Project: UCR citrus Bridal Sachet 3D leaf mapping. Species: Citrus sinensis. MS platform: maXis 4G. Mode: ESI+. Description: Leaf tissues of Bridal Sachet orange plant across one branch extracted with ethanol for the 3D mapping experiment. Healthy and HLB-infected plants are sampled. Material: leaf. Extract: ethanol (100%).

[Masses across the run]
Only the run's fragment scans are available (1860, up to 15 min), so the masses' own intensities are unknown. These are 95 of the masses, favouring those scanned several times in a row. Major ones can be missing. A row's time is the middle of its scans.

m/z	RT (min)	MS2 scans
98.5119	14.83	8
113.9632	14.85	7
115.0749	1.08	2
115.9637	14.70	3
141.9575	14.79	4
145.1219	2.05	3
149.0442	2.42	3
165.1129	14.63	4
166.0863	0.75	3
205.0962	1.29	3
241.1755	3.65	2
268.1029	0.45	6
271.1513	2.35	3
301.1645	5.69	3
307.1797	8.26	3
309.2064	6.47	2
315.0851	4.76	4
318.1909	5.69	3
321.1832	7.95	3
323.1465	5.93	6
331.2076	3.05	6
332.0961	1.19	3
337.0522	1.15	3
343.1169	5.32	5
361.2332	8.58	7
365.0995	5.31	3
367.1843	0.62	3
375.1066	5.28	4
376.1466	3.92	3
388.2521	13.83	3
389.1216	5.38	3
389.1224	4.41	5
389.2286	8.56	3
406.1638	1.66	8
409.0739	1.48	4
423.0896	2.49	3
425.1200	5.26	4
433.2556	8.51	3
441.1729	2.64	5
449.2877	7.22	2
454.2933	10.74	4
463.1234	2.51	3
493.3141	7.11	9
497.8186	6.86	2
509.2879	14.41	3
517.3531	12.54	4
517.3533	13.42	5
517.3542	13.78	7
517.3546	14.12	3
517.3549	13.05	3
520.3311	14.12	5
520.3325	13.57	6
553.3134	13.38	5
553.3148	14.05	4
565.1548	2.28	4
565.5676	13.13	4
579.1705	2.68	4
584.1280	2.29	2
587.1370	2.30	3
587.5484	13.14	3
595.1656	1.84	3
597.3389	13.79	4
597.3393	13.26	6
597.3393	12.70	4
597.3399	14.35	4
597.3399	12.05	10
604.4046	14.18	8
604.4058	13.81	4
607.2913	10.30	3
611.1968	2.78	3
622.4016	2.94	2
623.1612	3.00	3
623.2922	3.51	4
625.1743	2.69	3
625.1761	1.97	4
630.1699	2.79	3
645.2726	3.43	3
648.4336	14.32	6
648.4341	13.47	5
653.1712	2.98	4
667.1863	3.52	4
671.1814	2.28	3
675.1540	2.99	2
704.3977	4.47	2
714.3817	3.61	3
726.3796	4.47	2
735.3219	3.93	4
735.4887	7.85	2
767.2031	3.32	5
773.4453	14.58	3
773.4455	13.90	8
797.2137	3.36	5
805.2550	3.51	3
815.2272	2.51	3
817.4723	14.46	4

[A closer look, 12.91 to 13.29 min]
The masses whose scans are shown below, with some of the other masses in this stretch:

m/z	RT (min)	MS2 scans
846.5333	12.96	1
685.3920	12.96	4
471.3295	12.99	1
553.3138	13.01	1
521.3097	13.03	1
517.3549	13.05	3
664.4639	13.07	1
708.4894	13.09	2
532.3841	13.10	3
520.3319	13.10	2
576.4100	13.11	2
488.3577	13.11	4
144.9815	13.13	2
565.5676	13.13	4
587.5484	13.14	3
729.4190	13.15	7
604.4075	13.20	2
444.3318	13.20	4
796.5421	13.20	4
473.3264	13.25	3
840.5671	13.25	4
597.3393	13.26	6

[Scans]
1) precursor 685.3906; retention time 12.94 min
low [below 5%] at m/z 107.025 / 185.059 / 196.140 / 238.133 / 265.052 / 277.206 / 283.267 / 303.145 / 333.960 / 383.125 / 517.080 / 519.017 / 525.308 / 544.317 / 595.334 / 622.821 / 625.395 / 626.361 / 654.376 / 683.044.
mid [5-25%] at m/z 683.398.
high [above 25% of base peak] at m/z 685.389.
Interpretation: Ion formula C34H62KO11+; adduct and structure open. Another ion of the same compound would help confirm this.

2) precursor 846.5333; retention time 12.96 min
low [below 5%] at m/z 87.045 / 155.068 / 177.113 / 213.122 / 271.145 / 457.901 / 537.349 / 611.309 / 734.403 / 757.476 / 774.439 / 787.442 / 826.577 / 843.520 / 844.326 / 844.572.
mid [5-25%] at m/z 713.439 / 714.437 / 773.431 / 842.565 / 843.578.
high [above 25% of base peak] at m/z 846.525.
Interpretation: Ion formula C36H80NO20+; adduct and structure open. Another ion of the same compound would help confirm this.

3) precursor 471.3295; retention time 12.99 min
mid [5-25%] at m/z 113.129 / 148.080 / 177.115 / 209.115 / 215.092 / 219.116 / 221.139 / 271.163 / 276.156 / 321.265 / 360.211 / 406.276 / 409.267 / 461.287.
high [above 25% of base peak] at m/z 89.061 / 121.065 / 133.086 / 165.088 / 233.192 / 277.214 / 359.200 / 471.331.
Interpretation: Best ion formula, uncertain: C26H47O7+. This scan alone may not settle the call.

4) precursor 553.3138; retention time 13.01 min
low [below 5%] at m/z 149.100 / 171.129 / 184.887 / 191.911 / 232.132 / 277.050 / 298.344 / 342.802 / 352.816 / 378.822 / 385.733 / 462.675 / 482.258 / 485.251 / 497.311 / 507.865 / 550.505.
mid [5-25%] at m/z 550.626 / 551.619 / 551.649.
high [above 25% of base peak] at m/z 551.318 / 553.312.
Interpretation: Best ion formula, uncertain: C28H50KO8+. Another ion of the same compound would help confirm this.

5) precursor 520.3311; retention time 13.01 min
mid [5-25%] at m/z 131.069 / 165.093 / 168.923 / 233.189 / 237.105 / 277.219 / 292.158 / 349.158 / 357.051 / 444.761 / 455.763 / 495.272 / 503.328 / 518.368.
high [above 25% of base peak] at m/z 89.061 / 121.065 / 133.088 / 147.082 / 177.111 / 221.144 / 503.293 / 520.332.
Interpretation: Best ion formula, uncertain: C22H50NO12+. This scan alone may not settle the call.

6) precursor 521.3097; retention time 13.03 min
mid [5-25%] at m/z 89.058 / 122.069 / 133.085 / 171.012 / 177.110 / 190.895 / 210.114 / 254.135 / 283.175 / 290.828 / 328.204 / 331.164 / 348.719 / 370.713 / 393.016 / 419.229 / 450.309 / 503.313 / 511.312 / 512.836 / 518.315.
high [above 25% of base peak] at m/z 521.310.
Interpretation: Fragments with one fitting formula: 89.058 C4H9O2+. No confident formula. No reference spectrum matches.

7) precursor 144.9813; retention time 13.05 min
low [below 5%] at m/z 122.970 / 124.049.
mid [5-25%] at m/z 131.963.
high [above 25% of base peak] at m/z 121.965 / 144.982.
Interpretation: Likely inorganic or metal-containing ion.

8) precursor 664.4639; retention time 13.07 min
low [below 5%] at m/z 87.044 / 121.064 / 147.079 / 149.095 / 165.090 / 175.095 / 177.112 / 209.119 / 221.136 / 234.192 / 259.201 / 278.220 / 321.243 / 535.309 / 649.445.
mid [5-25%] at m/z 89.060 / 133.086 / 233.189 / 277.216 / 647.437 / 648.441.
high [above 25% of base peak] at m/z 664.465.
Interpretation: [M+NH4]+ of C34H62O11; best candidate, uncertain: Oxtoxynol-10, CC(C)(C)CC(C)(C)c1ccc(OCCOCCOCCOCCOCCOCCOCCOCCOCCOCCO)cc1. Class: Benzene and substituted derivatives.
Peaks:
- 87.044 C4H7O2+
- 89.060 C4H9O2+
- 121.064 C8H9O+
- 133.086 C6H13O3+
- 147.079 C10H11O+
- 149.095 C10H13O+
- 165.090 C10H13O2+
- 175.095 C8H15O4+
- 177.112 C8H17O4+
- 221.136 C10H21O5+
- 233.189 C16H25O+
- 277.216 C18H29O2+
- 321.243 C20H33O3+
- 535.309 C26H47O11+
- 647.437 C34H63O11+
- 664.465 precursor
Structure candidates for C34H62O11 [M+NH4]+, most likely first:
- Oxtoxynol-10, CC(C)(C)CC(C)(C)c1ccc(OCCOCCOCCOCCOCCOCCOCCOCCOCCOCCO)cc1, p=60%
- CCCCCCCCc1ccc(OCCOCCOCCOCCOCCOCCOCCOCCOCCOCCO)cc1, p=10%
- CCCCCC(C)(C)c1ccc(OCCOCCOCCOCCOCCOCCOCCOCCOCCOCCO)cc1, p=4%
- not listed, p=26%

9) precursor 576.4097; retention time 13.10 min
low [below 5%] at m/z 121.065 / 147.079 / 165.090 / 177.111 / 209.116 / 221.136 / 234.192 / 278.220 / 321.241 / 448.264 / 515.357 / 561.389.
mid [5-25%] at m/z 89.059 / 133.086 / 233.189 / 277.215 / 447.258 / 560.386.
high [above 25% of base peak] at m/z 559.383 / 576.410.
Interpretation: [M+NH4]+ of C30H54O9, probably Anapoe-X-114, CC(C)(C)CC(C)(C)c1ccc(OCCOCCOCCOCCOCCOCCOCCOCCO)cc1. Class: Benzene and substituted derivatives.
Peaks:
- 89.059 C4H9O2+ from *CCOCCO
- 121.065 C8H9O+
- 133.086 C6H13O3+ from *CCOCCOCCO
- 165.090 C10H13O2+
- 177.111 C8H17O4+ from *CCOCCOCCOCCO
- 209.116 C12H17O3+
- 221.136 C10H21O5+ from *CCOCCOCCOCCOCCO
- 233.189 C16H25O+ from *CCOc1ccc(C(C)(C)CC(C)(C)C)cc1
- 277.215 C18H29O2+ from *CCOCCOc1ccc(C(C)(C)CC(C)(C)C)cc1
- 447.258 C22H39O9+ from *c1ccc(OCCOCCOCCOCCOCCOCCOCCOCCO)cc1
- 559.383 C30H55O9+
- 576.410 precursor
Structure candidates for C30H54O9 [M+NH4]+, most likely first:
- Anapoe-X-114, CC(C)(C)CC(C)(C)c1ccc(OCCOCCOCCOCCOCCOCCOCCOCCO)cc1, p=75%
- CCCCCCCCc1ccc(OCCOCCOCCOCCOCCOCCOCCOCCO)cc1, p=4%
- not listed, p=21%

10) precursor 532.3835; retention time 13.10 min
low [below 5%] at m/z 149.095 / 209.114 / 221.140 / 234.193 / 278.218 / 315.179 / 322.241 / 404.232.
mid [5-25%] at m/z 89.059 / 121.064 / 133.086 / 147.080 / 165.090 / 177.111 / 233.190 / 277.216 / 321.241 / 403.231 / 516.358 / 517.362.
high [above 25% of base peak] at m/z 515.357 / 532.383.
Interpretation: [M+NH4]+ of C28H50O8, probably CC(C)(C)CC(C)(C)c1ccc(OCCOCCOCCOCCOCCOCCOCCO)cc1. Class: Benzene and substituted derivatives.
Peaks:
- 121.064 C8H9O+
- 147.080 C10H11O+
- 165.090 C10H13O2+
- 233.190 C16H25O+ from *CCOc1ccc(C(C)(C)CC(C)(C)C)cc1
- 277.216 C18H29O2+ from *CCOCCOc1ccc(C(C)(C)CC(C)(C)C)cc1
- 403.231 C20H35O8+ from *c1ccc(OCCOCCOCCOCCOCCOCCOCCO)cc1
- 515.357 C28H51O8+
- 532.383 precursor
Structure candidates for C28H50O8 [M+NH4]+, most likely first:
- CC(C)(C)CC(C)(C)c1ccc(OCCOCCOCCOCCOCCOCCOCCO)cc1, p=76%
- CCCCCC(C)(C)c1ccc(OCCOCCOCCOCCOCCOCCOCCO)cc1, p=4%
- not listed, p=20%

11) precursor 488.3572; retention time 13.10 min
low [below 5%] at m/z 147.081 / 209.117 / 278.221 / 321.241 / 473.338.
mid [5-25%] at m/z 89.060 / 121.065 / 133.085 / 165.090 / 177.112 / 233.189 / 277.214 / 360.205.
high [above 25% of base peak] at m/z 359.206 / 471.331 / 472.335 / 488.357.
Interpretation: [M+NH4]+ of C26H46O7, probably CC(C)(C)CC(C)(C)c1ccc(OCCOCCOCCOCCOCCOCCO)cc1. Class: Benzene and substituted derivatives.
Peaks:
- 121.065 C8H9O+
- 165.090 C10H13O2+
- 233.189 C16H25O+ from *CCOc1ccc(C(C)(C)CC(C)(C)C)cc1
- 359.206 C18H31O7+ from *c1ccc(OCCOCCOCCOCCOCCOCCO)cc1
- 471.331 C26H47O7+
- 488.357 precursor
Structure candidates for C26H46O7 [M+NH4]+, most likely first:
- CC(C)(C)CC(C)(C)c1ccc(OCCOCCOCCOCCOCCOCCO)cc1, p=77%
- not listed, p=23%

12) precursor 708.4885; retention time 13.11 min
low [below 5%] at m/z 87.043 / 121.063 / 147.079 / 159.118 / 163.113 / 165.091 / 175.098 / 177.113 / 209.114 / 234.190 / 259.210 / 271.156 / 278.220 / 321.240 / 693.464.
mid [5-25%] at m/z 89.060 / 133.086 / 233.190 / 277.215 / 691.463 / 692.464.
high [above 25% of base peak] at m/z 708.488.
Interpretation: [M+NH4]+ of C36H66O12; best candidate, uncertain: Octoxynol-11, CC(C)(C)CC(C)(C)c1ccc(OCCOCCOCCOCCOCCOCCOCCOCCOCCOCCOCCO)cc1.
Peaks:
- 87.043 C4H7O2+
- 89.060 C4H9O2+
- 121.063 C8H9O+
- 133.086 C6H13O3+
- 147.079 C10H11O+
- 159.118 C12H15+
- 163.113 C11H15O+
- 165.091 C10H13O2+
- 177.113 C8H17O4+
- 209.114 C12H17O3+
- 233.190 C16H25O+
- 277.215 C18H29O2+
- 321.240 C20H33O3+
- 691.463 C36H67O12+
- 708.488 precursor
Structure candidates for C36H66O12 [M+NH4]+, most likely first:
- Octoxynol-11, CC(C)(C)CC(C)(C)c1ccc(OCCOCCOCCOCCOCCOCCOCCOCCOCCOCCOCCO)cc1, p=51%
- CCCCCCCCc1ccc(OCCOCCOCCOCCOCCOCCOCCOCCOCCOCCOCCO)cc1, p=11%
- not listed, p=38%

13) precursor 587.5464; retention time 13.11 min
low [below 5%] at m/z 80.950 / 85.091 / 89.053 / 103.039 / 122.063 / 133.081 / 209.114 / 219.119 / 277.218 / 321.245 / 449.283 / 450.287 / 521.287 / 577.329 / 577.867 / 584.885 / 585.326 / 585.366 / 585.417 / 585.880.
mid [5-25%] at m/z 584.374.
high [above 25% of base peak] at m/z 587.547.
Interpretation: Ion formula C36H72N2NaO2+; adduct and structure open. Another ion of the same compound would help confirm this.

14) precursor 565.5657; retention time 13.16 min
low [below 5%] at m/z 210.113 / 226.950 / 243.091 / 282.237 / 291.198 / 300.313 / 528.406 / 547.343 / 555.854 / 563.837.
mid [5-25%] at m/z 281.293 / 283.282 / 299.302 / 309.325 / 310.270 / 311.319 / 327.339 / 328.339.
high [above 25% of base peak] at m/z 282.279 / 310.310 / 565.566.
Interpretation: Likely N-[2-(hexadecanoylamino)ethyl]octadecanamide, CCCCCCCCCCCCCCCCCC(=O)NCCNC(=O)CCCCCCCCCCCCCCC or a close isomer (C36H72N2O2, [M+H]+).
Peaks:
- 281.293 C18H37N2+
- 282.279 C18H36NO+
- 299.302 C18H39N2O+
- 309.325 C20H41N2+
- 310.270 C19H36NO2+
- 310.310 C20H40NO+
- 327.339 C20H43N2O+
- 565.566 precursor

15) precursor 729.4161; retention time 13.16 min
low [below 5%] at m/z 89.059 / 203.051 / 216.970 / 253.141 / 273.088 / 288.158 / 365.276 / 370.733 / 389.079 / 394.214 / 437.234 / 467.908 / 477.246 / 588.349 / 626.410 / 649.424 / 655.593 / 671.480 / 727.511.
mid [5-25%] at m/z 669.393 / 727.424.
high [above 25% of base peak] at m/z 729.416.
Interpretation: Ion formula C36H66KO12+; adduct and structure open. Another ion of the same compound would help confirm this.

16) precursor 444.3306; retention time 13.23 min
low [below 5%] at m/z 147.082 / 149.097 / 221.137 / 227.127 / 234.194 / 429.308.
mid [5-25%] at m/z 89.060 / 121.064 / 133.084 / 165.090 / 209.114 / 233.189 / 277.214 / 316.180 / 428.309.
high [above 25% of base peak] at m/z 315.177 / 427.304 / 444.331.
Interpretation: [M+NH4]+ of C24H42O6, probably CC(C)(C)CC(C)(C)c1ccc(OCCOCCOCCOCCOCCO)cc1. Class: Benzene and substituted derivatives.
Peaks:
- 121.064 C8H9O+
- 165.090 C10H13O2+
- 233.189 C16H25O+ from *CCOc1ccc(C(C)(C)CC(C)(C)C)cc1
- 315.177 C16H27O6+ from *c1ccc(OCCOCCOCCOCCOCCO)cc1
- 427.304 C24H43O6+
- 444.331 precursor
Structure candidates for C24H42O6 [M+NH4]+, most likely first:
- CC(C)(C)CC(C)(C)c1ccc(OCCOCCOCCOCCOCCO)cc1, p=75%
- CCCCCC(C)(C)c1ccc(OCCOCCOCCOCCOCCO)cc1, p=5%
- not listed, p=20%

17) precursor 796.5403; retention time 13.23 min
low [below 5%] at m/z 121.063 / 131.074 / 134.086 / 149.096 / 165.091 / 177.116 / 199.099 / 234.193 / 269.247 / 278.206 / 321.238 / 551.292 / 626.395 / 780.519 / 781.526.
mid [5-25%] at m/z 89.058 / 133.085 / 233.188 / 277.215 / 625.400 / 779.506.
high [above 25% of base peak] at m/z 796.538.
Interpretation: Best ion formula, uncertain: C40H78NO14+.
Peaks:
- 89.058 C4H9O2+
- 121.063 C8H9O+
- 133.085 C6H13O3+
- 149.096 C10H13O+
- 165.091 C10H13O2+
- 233.188 C16H25O+
- 269.247 C17H33O2+
- 277.215 C18H29O2+
- 779.506 C40H75O14+
- 796.538 precursor

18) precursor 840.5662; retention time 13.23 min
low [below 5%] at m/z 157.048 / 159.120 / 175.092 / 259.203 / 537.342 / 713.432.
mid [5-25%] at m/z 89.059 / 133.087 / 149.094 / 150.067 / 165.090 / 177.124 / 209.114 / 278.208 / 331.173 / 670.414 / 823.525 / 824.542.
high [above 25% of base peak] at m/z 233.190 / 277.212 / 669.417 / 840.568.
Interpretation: Ion formula C42H82NO15+; adduct and structure open. This scan alone may not settle the call.
Peaks:
- 89.059 C4H9O2+
- 157.048 C7H9O4+
- 165.090 C10H13O2+
- 233.190 C16H25O+
- 259.203 C18H27O+
- 331.173 C16H27O7+
- 713.432 C34H65O15+
- 840.568 precursor

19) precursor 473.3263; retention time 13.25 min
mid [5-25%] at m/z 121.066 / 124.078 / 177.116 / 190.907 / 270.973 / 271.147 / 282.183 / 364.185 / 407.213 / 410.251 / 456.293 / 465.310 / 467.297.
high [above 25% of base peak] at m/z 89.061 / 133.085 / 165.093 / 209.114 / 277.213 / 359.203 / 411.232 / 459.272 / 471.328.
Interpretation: Best ion formula, uncertain: C26H47O7+. What was isolated is the M+2 isotope of that ion.

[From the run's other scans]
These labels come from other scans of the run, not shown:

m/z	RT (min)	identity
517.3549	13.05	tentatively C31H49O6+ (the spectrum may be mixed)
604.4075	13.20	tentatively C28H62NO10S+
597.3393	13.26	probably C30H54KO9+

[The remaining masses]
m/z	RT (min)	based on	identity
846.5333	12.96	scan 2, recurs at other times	probably C36H80NO20+ (perhaps background, or a peak's tail)
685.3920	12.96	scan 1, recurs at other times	probably C34H62KO11+ (perhaps background, or a peak's tail)
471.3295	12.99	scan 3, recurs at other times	tentatively C26H47O7+ (perhaps background, or a peak's tail)
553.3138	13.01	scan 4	tentatively C28H50KO8+
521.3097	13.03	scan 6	not assigned
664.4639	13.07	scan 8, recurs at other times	tentatively Oxtoxynol-10, C34H62O11 [M+NH4]+, usually a lab contaminant (perhaps background, or a peak's tail)
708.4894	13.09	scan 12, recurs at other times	tentatively Octoxynol-11, C36H66O12 [M+NH4]+, usually a lab contaminant (perhaps background, or a peak's tail)
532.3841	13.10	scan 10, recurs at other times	likely CC(C)(C)CC(C)(C)c1ccc(OCCOCCOCCOCCOCCOCCOCCO)cc1, C28H50O8 [M+NH4]+, usually a lab contaminant (perhaps background, or a peak's tail)
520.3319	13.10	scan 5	tentatively C22H50NO12+
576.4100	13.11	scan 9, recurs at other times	likely Anapoe-X-114, C30H54O9 [M+NH4]+, usually a lab contaminant (perhaps background, or a peak's tail)
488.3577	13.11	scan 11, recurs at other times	likely CC(C)(C)CC(C)(C)c1ccc(OCCOCCOCCOCCOCCOCCO)cc1, C26H46O7 [M+NH4]+, usually a lab contaminant (perhaps background, or a peak's tail)
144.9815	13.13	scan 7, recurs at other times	probably an inorganic or metal-containing ion (perhaps background, or a peak's tail)
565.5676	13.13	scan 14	likely N-[2-(hexadecanoylamino)ethyl]octadecanamide or an isomer, C36H72N2O2 [M+H]+, usually a lab contaminant
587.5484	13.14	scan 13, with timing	probably [M+Na]+ of the molecule that gives 565.5676 (likely N-[2-(hexadecanoylamino)ethyl]octadecanamide or an isomer), usually a lab contaminant
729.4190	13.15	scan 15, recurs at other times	probably C36H66KO12+ (perhaps background, or a peak's tail)
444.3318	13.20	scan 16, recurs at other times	likely CC(C)(C)CC(C)(C)c1ccc(OCCOCCOCCOCCOCCO)cc1, C24H42O6 [M+NH4]+, usually a lab contaminant (perhaps background, or a peak's tail)
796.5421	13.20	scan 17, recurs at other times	tentatively C40H78NO14+ (perhaps background, or a peak's tail)
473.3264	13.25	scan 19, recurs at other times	perhaps an isotope peak of C26H47O7+ (perhaps background, or a peak's tail)
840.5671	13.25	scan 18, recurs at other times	probably C42H82NO15+ (perhaps background, or a peak's tail)

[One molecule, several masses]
- At 13.13 min, 2 masses probably come from one molecule, likely N-[2-(hexadecanoylamino)ethyl]octadecanamide or an isomer (C36H72N2O2), usually a lab contaminant: 565.5676 [M+H]+ and 587.5484 [M+Na]+.